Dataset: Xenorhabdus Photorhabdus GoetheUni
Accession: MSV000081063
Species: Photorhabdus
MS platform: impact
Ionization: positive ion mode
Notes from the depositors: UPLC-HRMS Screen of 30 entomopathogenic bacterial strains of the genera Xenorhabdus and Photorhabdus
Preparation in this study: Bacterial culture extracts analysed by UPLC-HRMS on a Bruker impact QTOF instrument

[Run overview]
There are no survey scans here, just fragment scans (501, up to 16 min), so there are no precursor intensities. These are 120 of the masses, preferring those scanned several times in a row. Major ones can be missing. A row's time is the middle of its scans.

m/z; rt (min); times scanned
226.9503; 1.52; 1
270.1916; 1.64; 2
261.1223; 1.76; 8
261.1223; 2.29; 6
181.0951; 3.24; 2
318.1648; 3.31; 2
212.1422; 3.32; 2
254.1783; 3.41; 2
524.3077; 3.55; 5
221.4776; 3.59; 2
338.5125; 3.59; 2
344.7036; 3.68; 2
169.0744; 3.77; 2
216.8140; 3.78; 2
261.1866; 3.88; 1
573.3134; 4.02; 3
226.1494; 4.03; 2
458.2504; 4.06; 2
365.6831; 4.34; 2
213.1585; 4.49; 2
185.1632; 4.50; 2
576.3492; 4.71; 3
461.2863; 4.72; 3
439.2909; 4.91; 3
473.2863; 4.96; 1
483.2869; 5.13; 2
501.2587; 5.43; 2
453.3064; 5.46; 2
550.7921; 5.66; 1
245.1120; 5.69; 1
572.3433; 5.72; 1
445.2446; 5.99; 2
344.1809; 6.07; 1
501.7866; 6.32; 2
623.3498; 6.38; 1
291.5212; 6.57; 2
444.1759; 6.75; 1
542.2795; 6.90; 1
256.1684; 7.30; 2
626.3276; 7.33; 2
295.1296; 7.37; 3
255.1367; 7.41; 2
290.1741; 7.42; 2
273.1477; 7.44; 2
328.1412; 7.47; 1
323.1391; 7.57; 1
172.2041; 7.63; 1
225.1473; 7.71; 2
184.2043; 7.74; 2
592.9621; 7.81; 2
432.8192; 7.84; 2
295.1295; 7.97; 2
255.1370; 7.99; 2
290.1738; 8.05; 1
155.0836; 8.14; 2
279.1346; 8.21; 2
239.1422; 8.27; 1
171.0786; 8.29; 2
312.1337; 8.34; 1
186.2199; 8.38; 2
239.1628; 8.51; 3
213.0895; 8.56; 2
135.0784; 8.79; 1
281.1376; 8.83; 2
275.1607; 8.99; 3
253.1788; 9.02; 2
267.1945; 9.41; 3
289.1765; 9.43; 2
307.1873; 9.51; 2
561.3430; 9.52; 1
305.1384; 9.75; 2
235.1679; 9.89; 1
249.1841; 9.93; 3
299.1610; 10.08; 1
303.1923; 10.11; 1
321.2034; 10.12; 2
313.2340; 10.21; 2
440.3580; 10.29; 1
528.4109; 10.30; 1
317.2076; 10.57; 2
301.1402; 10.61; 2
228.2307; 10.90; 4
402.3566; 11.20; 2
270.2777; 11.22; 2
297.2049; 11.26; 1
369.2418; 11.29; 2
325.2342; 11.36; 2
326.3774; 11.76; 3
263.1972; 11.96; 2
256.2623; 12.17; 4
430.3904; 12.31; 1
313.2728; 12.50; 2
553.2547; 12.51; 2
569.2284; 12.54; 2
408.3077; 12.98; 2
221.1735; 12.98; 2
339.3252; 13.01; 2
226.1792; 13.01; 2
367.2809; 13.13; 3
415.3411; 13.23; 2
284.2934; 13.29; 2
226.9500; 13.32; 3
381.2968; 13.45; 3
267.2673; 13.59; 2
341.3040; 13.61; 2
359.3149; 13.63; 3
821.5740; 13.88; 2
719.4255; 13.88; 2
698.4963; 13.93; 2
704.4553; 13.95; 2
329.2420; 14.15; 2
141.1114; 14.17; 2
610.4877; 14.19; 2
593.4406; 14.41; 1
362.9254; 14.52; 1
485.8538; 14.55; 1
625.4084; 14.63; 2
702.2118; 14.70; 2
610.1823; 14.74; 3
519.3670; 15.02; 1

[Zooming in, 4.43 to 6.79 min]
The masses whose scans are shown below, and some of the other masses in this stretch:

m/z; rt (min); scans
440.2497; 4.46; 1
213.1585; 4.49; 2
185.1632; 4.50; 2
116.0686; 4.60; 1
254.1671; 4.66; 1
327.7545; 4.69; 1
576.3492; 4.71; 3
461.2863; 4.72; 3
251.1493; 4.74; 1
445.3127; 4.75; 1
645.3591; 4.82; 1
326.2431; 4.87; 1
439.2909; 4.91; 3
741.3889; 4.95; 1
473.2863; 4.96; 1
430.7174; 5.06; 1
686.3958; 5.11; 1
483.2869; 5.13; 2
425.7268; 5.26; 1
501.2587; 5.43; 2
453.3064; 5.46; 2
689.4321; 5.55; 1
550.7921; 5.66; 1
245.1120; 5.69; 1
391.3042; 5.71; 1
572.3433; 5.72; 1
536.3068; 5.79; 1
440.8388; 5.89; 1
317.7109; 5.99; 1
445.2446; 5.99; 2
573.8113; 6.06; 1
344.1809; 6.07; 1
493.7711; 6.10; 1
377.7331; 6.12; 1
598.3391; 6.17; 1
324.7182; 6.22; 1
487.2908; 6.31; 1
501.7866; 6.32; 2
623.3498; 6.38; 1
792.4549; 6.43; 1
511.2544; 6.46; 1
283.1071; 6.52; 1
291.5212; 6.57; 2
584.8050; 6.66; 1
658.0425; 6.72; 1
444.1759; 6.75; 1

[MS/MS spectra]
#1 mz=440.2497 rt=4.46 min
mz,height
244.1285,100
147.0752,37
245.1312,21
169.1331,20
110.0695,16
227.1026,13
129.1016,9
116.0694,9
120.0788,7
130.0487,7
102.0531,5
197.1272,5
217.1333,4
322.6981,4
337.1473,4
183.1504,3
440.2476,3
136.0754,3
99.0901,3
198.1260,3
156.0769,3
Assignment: Peaks explained: 169.1331 C9H17N2O+, 147.0752 C5H11N2O3+, 129.1016 C6H13N2O+, 120.0788 C8H10N+, 116.0694 C5H10NO2+, 110.0695 C5H8N3+. Likely formula C20H33N5O6 ([M+H]+, ion C20H34N5O6+). (p = 0.92).
Candidates for C20H33N5O6 [M+H]+, with the chance of each:
CC(C)C(NC(=O)C1CCCN1)C(=O)N1CCCC1C(=O)NC(CCC(N)=O)C(=O)O (in silico): 0.16
not listed: 0.84

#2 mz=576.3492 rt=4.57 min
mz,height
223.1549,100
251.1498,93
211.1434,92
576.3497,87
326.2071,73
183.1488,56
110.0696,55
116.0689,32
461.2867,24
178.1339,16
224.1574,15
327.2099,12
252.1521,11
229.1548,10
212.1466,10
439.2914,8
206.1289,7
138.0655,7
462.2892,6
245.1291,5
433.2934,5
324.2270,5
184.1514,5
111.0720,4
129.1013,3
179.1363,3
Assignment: Likely formula C28H45N7O6 ([M+H]+, ion C28H46N7O6+). (p = 1.00). Class: Polypeptides.
Candidates for C28H45N7O6 [M+H]+, with the chance of each:
CC(C)CC(NC(=O)C1CCCN1C(=O)C(CC(C)C)NC(=O)C(N)Cc1cnc[nH]1)C(=O)N1CCCC1C(=O)O: 0.13
CCC(C)C(NC(=O)C1CCCN1C(=O)C(NC(=O)C(N)Cc1cnc[nH]1)C(C)CC)C(=O)N1CCCC1C(=O)O (in silico): 0.04
CCC(C)C(NC(=O)C(N)Cc1cnc[nH]1)C(=O)N1CCCC1C(=O)NC(CC(C)C)C(=O)N1CCCC1C(=O)O (in silico): 0.03
not listed: 0.80

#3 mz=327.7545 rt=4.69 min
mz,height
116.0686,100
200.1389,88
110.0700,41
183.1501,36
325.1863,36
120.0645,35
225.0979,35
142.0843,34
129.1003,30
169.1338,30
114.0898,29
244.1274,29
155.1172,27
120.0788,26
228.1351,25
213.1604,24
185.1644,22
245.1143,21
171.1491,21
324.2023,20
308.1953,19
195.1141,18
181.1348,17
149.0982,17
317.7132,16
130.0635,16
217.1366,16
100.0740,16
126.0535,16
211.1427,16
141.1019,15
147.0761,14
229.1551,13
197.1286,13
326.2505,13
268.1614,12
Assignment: By mass alone: 116.0686 C5H10NO2+.

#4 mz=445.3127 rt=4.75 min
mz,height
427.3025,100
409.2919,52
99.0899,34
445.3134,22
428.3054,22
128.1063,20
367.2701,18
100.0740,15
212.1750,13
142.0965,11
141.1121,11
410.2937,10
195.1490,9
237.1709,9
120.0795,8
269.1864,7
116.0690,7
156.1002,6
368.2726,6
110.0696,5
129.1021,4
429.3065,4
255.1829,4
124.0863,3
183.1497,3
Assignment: Composition C20H41N6O5+; not identified further. Another ion of the same compound would help confirm this. (p = 0.93)

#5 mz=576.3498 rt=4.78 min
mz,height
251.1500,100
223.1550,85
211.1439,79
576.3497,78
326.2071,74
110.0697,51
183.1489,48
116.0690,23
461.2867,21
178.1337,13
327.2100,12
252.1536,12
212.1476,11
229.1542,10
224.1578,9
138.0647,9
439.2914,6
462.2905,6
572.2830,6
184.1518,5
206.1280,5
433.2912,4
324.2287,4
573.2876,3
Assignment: Peaks explained: 183.1489 C10H19N2O+, 138.0647 C6H8N3O+, 116.0690 C5H10NO2+, 110.0697 C5H8N3+. Likely formula C28H45N7O6 ([M+H]+, ion C28H46N7O6+). (p = 1.00). Class: Polypeptides.
Candidates for C28H45N7O6 [M+H]+, with the chance of each:
CC(C)CC(NC(=O)C1CCCN1C(=O)C(CC(C)C)NC(=O)C(N)Cc1cnc[nH]1)C(=O)N1CCCC1C(=O)O: 0.13
CCC(C)C(NC(=O)C1CCCN1C(=O)C(NC(=O)C(N)Cc1cnc[nH]1)C(C)CC)C(=O)N1CCCC1C(=O)O (in silico): 0.04
CCC(C)C(NC(=O)C(N)Cc1cnc[nH]1)C(=O)N1CCCC1C(=O)NC(CC(C)C)C(=O)N1CCCC1C(=O)O (in silico): 0.03
not listed: 0.80

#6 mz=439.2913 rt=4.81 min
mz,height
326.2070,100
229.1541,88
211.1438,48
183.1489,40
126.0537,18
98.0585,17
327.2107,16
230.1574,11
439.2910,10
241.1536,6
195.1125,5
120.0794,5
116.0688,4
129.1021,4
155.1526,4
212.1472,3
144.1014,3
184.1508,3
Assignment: Likely formula C22H38N4O5 ([M+H]+, ion C22H39N4O5+). (p = 0.98). Class: Polypeptides.
Candidates for C22H38N4O5 [M+H]+, with the chance of each:
CC(C)CC(N)C(=O)N1CCCC1C(=O)N1CCCC1C(=O)NC(CC(C)C)C(=O)O: 0.09
CCC(C)C(N)C(=O)N1CCCC1C(=O)N1CCCC1C(=O)NC(CC(C)C)C(=O)O (in silico): 0.07
CCC(C)C(NC(=O)C1CCCN1C(=O)C1CCCN1C(=O)C(N)CC(C)C)C(=O)O (in silico): 0.04
CCC(C)C(N)C(=O)N1CCCC1C(=O)N1CCCC1C(=O)NC(C(=O)O)C(C)CC (in silico): 0.04
not listed: 0.76

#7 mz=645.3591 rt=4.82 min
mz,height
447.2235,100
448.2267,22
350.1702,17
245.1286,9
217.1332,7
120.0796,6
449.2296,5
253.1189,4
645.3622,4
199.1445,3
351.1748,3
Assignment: Likely formula C32H48N6O8 ([M+H]+, ion C32H49N6O8+). (p = 1.00). Class: Polypeptides.
Candidates for C32H48N6O8 [M+H]+, with the chance of each:
CC(C)C(N)C(=O)NC(C(=O)N1CCCC1C(=O)N1CCCC1C(=O)NC(Cc1ccccc1)C(=O)NC(CO)C(=O)O)C(C)C (in silico): 0.09
CCC(N)C(=O)NC(C(=O)N1CCCC1C(=O)N1CCCC1C(=O)NC(Cc1ccccc1)C(=O)NC(CO)C(=O)O)C(C)CC (in silico): 0.05
not listed: 0.86

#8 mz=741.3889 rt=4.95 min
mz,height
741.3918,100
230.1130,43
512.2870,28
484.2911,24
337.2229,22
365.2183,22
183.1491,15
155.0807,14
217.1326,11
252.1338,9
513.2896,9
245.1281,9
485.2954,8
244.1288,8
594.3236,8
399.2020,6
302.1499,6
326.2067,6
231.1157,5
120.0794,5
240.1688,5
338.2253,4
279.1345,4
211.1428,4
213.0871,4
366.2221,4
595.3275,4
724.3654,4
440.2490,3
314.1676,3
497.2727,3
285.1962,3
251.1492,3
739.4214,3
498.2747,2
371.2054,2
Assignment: Assigned product ions: 183.1491 C10H19N2O+, 155.0807 C7H11N2O2+. Likely formula C36H52N8O9 ([M+H]+, ion C36H53N8O9+). (p = 0.99).
Candidates for C36H52N8O9 [M+H]+, with the chance of each:
CCC(C)C(NC(=O)C1CCCN1C(=O)CNC(=O)C1CCCN1C(=O)C(N)Cc1ccccc1)C(=O)N1CCCC1C(=O)NC(CC(N)=O)C(=O)O: 0.48
not listed: 0.52

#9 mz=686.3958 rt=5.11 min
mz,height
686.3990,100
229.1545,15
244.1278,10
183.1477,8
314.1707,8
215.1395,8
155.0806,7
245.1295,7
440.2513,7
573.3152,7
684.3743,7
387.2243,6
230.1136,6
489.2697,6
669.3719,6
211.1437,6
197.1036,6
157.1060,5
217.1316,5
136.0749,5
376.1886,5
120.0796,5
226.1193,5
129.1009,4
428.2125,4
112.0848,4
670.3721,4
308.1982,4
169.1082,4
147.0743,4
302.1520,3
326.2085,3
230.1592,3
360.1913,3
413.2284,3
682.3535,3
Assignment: Likely formula C33H51N9O7 ([M+H]+, ion C33H52N9O7+). A better scan would help confirm this. (p = 0.74).
Candidates for C33H51N9O7 [M+H]+, with the chance of each:
CCC(C)C(NC(=O)C1CCCN1C(=O)C(Cc1ccccc1)NC(=O)C1CCCN1C(=O)CNC(=O)C(N)CCCNC(=N)N)C(=O)O: 0.34
not listed: 0.66

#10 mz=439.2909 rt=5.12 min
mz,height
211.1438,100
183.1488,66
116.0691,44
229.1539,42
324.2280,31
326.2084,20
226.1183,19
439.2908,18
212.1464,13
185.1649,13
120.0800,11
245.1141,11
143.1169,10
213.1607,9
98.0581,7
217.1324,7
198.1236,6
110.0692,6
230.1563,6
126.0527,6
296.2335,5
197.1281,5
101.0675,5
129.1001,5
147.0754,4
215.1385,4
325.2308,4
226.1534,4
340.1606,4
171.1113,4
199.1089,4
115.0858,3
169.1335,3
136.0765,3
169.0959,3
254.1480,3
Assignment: Likely formula C22H38N4O5 ([M+H]+, ion C22H39N4O5+). (p = 0.91). Class: Polypeptides.
Candidates for C22H38N4O5 [M+H]+, with the chance of each:
CC(C)CC(N)C(=O)N1CCCC1C(=O)NC(CC(C)C)C(=O)N1CCCC1C(=O)O (in silico): 0.07
CCC(C)C(N)C(=O)N1CCCC1C(=O)NC(CC(C)C)C(=O)N1CCCC1C(=O)O (in silico): 0.04
CCC(C)C(NC(=O)C1CCCN1C(=O)C(N)CC(C)C)C(=O)N1CCCC1C(=O)O (in silico): 0.03
not listed: 0.86

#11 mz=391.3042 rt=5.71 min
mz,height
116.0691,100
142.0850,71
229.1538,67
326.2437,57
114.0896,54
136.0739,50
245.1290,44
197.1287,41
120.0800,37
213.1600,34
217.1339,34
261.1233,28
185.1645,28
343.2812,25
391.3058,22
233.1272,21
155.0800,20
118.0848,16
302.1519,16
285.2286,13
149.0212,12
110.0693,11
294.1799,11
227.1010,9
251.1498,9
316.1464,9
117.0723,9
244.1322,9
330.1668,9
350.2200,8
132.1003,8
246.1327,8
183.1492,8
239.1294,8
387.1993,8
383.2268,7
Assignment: Ranked ion formulas (unconfirmed): C22H39N4O2+ 0.12. By mass alone: 118.0848 C5H12NO2+, 116.0691 C5H10NO2+.

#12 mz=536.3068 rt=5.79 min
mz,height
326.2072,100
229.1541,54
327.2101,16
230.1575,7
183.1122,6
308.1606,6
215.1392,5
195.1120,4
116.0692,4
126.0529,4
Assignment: Fragment formulas: 308.1606 C15H22N3O4+, 183.1122 C9H15N2O2+. Likely formula C26H41N5O7 ([M+H]+, ion C26H42N5O7+). (p = 1.00). Class: Polypeptides.
Candidates for C26H41N5O7 [M+H]+, with the chance of each:
CCC(C)C(NC(=O)C1CCCN1C(=O)C1CCCN1C(=O)C(NC(=O)C1CCC(=O)N1)C(C)C)C(=O)O (in silico): 0.10
CC(C)CC(NC(=O)C1CCCN1C(=O)C1CCCN1C(=O)C(NC(=O)C1CCC(=O)N1)C(C)C)C(=O)O (in silico): 0.06
not listed: 0.84

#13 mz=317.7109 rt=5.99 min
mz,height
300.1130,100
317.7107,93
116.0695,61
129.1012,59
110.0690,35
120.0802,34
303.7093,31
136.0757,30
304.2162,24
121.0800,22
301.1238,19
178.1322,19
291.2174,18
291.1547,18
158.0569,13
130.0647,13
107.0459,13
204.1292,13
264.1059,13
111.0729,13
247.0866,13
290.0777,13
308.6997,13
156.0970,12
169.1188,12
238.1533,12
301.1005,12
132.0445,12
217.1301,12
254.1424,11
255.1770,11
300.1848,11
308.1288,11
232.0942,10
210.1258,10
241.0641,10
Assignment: By mass alone: 116.0695 C5H10NO2+.

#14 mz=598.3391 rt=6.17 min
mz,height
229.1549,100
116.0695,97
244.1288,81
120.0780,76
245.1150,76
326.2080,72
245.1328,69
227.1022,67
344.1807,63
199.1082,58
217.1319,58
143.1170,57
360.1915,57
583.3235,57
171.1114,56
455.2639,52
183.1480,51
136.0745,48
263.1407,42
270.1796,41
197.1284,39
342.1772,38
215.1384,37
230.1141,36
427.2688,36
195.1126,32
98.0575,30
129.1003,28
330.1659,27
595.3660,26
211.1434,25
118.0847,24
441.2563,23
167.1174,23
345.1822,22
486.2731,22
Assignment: By mass alone: 118.0847 C5H12NO2+, 116.0695 C5H10NO2+.

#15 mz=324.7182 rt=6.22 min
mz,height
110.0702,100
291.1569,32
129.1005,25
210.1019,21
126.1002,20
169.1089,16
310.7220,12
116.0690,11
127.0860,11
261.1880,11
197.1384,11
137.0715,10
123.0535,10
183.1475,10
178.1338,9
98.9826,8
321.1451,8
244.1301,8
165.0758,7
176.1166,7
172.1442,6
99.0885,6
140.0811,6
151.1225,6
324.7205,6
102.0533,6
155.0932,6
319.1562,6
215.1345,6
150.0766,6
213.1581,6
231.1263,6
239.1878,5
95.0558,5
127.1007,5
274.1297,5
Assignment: By mass alone: 116.0690 C5H10NO2+, 102.0533 C4H8NO2+.

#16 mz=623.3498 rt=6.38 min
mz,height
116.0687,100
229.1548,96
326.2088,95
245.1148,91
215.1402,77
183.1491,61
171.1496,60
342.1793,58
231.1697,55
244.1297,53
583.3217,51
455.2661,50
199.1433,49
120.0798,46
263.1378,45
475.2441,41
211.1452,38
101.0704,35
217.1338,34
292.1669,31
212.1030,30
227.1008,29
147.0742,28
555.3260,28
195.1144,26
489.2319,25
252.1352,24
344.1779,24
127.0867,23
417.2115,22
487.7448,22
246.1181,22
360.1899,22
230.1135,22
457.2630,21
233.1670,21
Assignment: By mass alone: 116.0687 C5H10NO2+, 101.0704 C4H9N2O+.

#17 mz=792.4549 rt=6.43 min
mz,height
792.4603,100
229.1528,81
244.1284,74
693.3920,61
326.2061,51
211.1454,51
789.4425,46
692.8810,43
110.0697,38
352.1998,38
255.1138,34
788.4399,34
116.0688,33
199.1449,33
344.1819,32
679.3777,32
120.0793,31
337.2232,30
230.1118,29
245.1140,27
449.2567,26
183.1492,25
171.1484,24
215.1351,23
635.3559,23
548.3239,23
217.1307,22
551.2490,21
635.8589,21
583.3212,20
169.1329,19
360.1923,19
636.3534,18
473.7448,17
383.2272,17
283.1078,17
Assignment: Likely formula C40H63N7O8 ([M+Na]+, ion C40H63N7NaO8+). Another ion of the same compound would help confirm this. (p = 0.73)

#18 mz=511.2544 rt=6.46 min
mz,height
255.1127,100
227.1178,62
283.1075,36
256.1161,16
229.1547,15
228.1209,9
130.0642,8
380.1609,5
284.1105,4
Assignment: Likely formula C27H34N4O6 ([M+H]+, ion C27H35N4O6+). (p = 0.96)

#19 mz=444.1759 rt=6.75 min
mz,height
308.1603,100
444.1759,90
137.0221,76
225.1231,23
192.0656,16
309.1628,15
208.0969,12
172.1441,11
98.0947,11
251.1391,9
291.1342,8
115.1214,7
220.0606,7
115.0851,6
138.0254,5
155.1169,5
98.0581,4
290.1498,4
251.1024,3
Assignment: Peaks explained: 192.0656 C10H10NO3+, 155.1169 C8H15N2O+, 137.0221 C7H5O3+, 115.1214 C6H15N2+, 115.0851 C5H11N2O+, 98.0947 C6H12N+. [M+H]+ of C22H25N3O7, probably Photobactin, CC1OC(c2cccc(O)c2O)=NC1C(=O)NCCCCNC(=O)c1cccc(O)c1O. (p = 0.76). Class: Benzene and substituted derivatives.
Candidates for C22H25N3O7 [M+H]+, with the chance of each:
Photobactin, CC1OC(c2cccc(O)c2O)=NC1C(=O)NCCCCNC(=O)c1cccc(O)c1O: 0.76
not listed: 0.24

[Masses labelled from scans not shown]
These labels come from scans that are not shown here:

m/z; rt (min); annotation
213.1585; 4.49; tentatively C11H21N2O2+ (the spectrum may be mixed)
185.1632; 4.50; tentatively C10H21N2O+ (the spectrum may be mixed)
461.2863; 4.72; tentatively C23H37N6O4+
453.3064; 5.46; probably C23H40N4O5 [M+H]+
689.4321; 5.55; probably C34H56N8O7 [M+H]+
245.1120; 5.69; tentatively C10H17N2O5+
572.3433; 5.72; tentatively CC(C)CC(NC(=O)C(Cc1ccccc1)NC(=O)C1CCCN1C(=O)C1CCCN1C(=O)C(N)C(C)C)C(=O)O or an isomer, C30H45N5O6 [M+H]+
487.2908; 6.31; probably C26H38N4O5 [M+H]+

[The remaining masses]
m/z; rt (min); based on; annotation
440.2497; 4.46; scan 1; probably C20H33N5O6 [M+H]+
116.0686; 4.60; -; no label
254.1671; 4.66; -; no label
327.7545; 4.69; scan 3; no label
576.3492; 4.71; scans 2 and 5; probably C28H45N7O6 [M+H]+
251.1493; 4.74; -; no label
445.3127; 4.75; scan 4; probably C20H41N6O5+
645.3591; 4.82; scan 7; probably C32H48N6O8 [M+H]+
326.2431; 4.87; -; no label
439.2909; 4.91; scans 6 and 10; probably C22H38N4O5 [M+H]+
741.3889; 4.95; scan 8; probably C36H52N8O9 [M+H]+
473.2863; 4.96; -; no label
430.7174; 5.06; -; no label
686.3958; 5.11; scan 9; probably C33H51N9O7 [M+H]+
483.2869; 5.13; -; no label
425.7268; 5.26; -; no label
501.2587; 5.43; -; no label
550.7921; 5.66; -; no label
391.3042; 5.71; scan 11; no label
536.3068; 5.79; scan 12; probably C26H41N5O7 [M+H]+
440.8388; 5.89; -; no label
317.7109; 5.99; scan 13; no label
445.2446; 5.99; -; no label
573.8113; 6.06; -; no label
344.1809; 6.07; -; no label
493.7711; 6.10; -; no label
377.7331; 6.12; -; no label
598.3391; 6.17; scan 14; no label
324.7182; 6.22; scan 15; no label
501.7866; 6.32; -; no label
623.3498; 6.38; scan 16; no label
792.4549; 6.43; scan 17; probably C40H63N7O8 [M+Na]+
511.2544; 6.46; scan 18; probably C27H34N4O6 [M+H]+
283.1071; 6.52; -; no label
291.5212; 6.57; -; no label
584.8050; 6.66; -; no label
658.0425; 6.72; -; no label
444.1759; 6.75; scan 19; likely Photobactin, C22H25N3O7 [M+H]+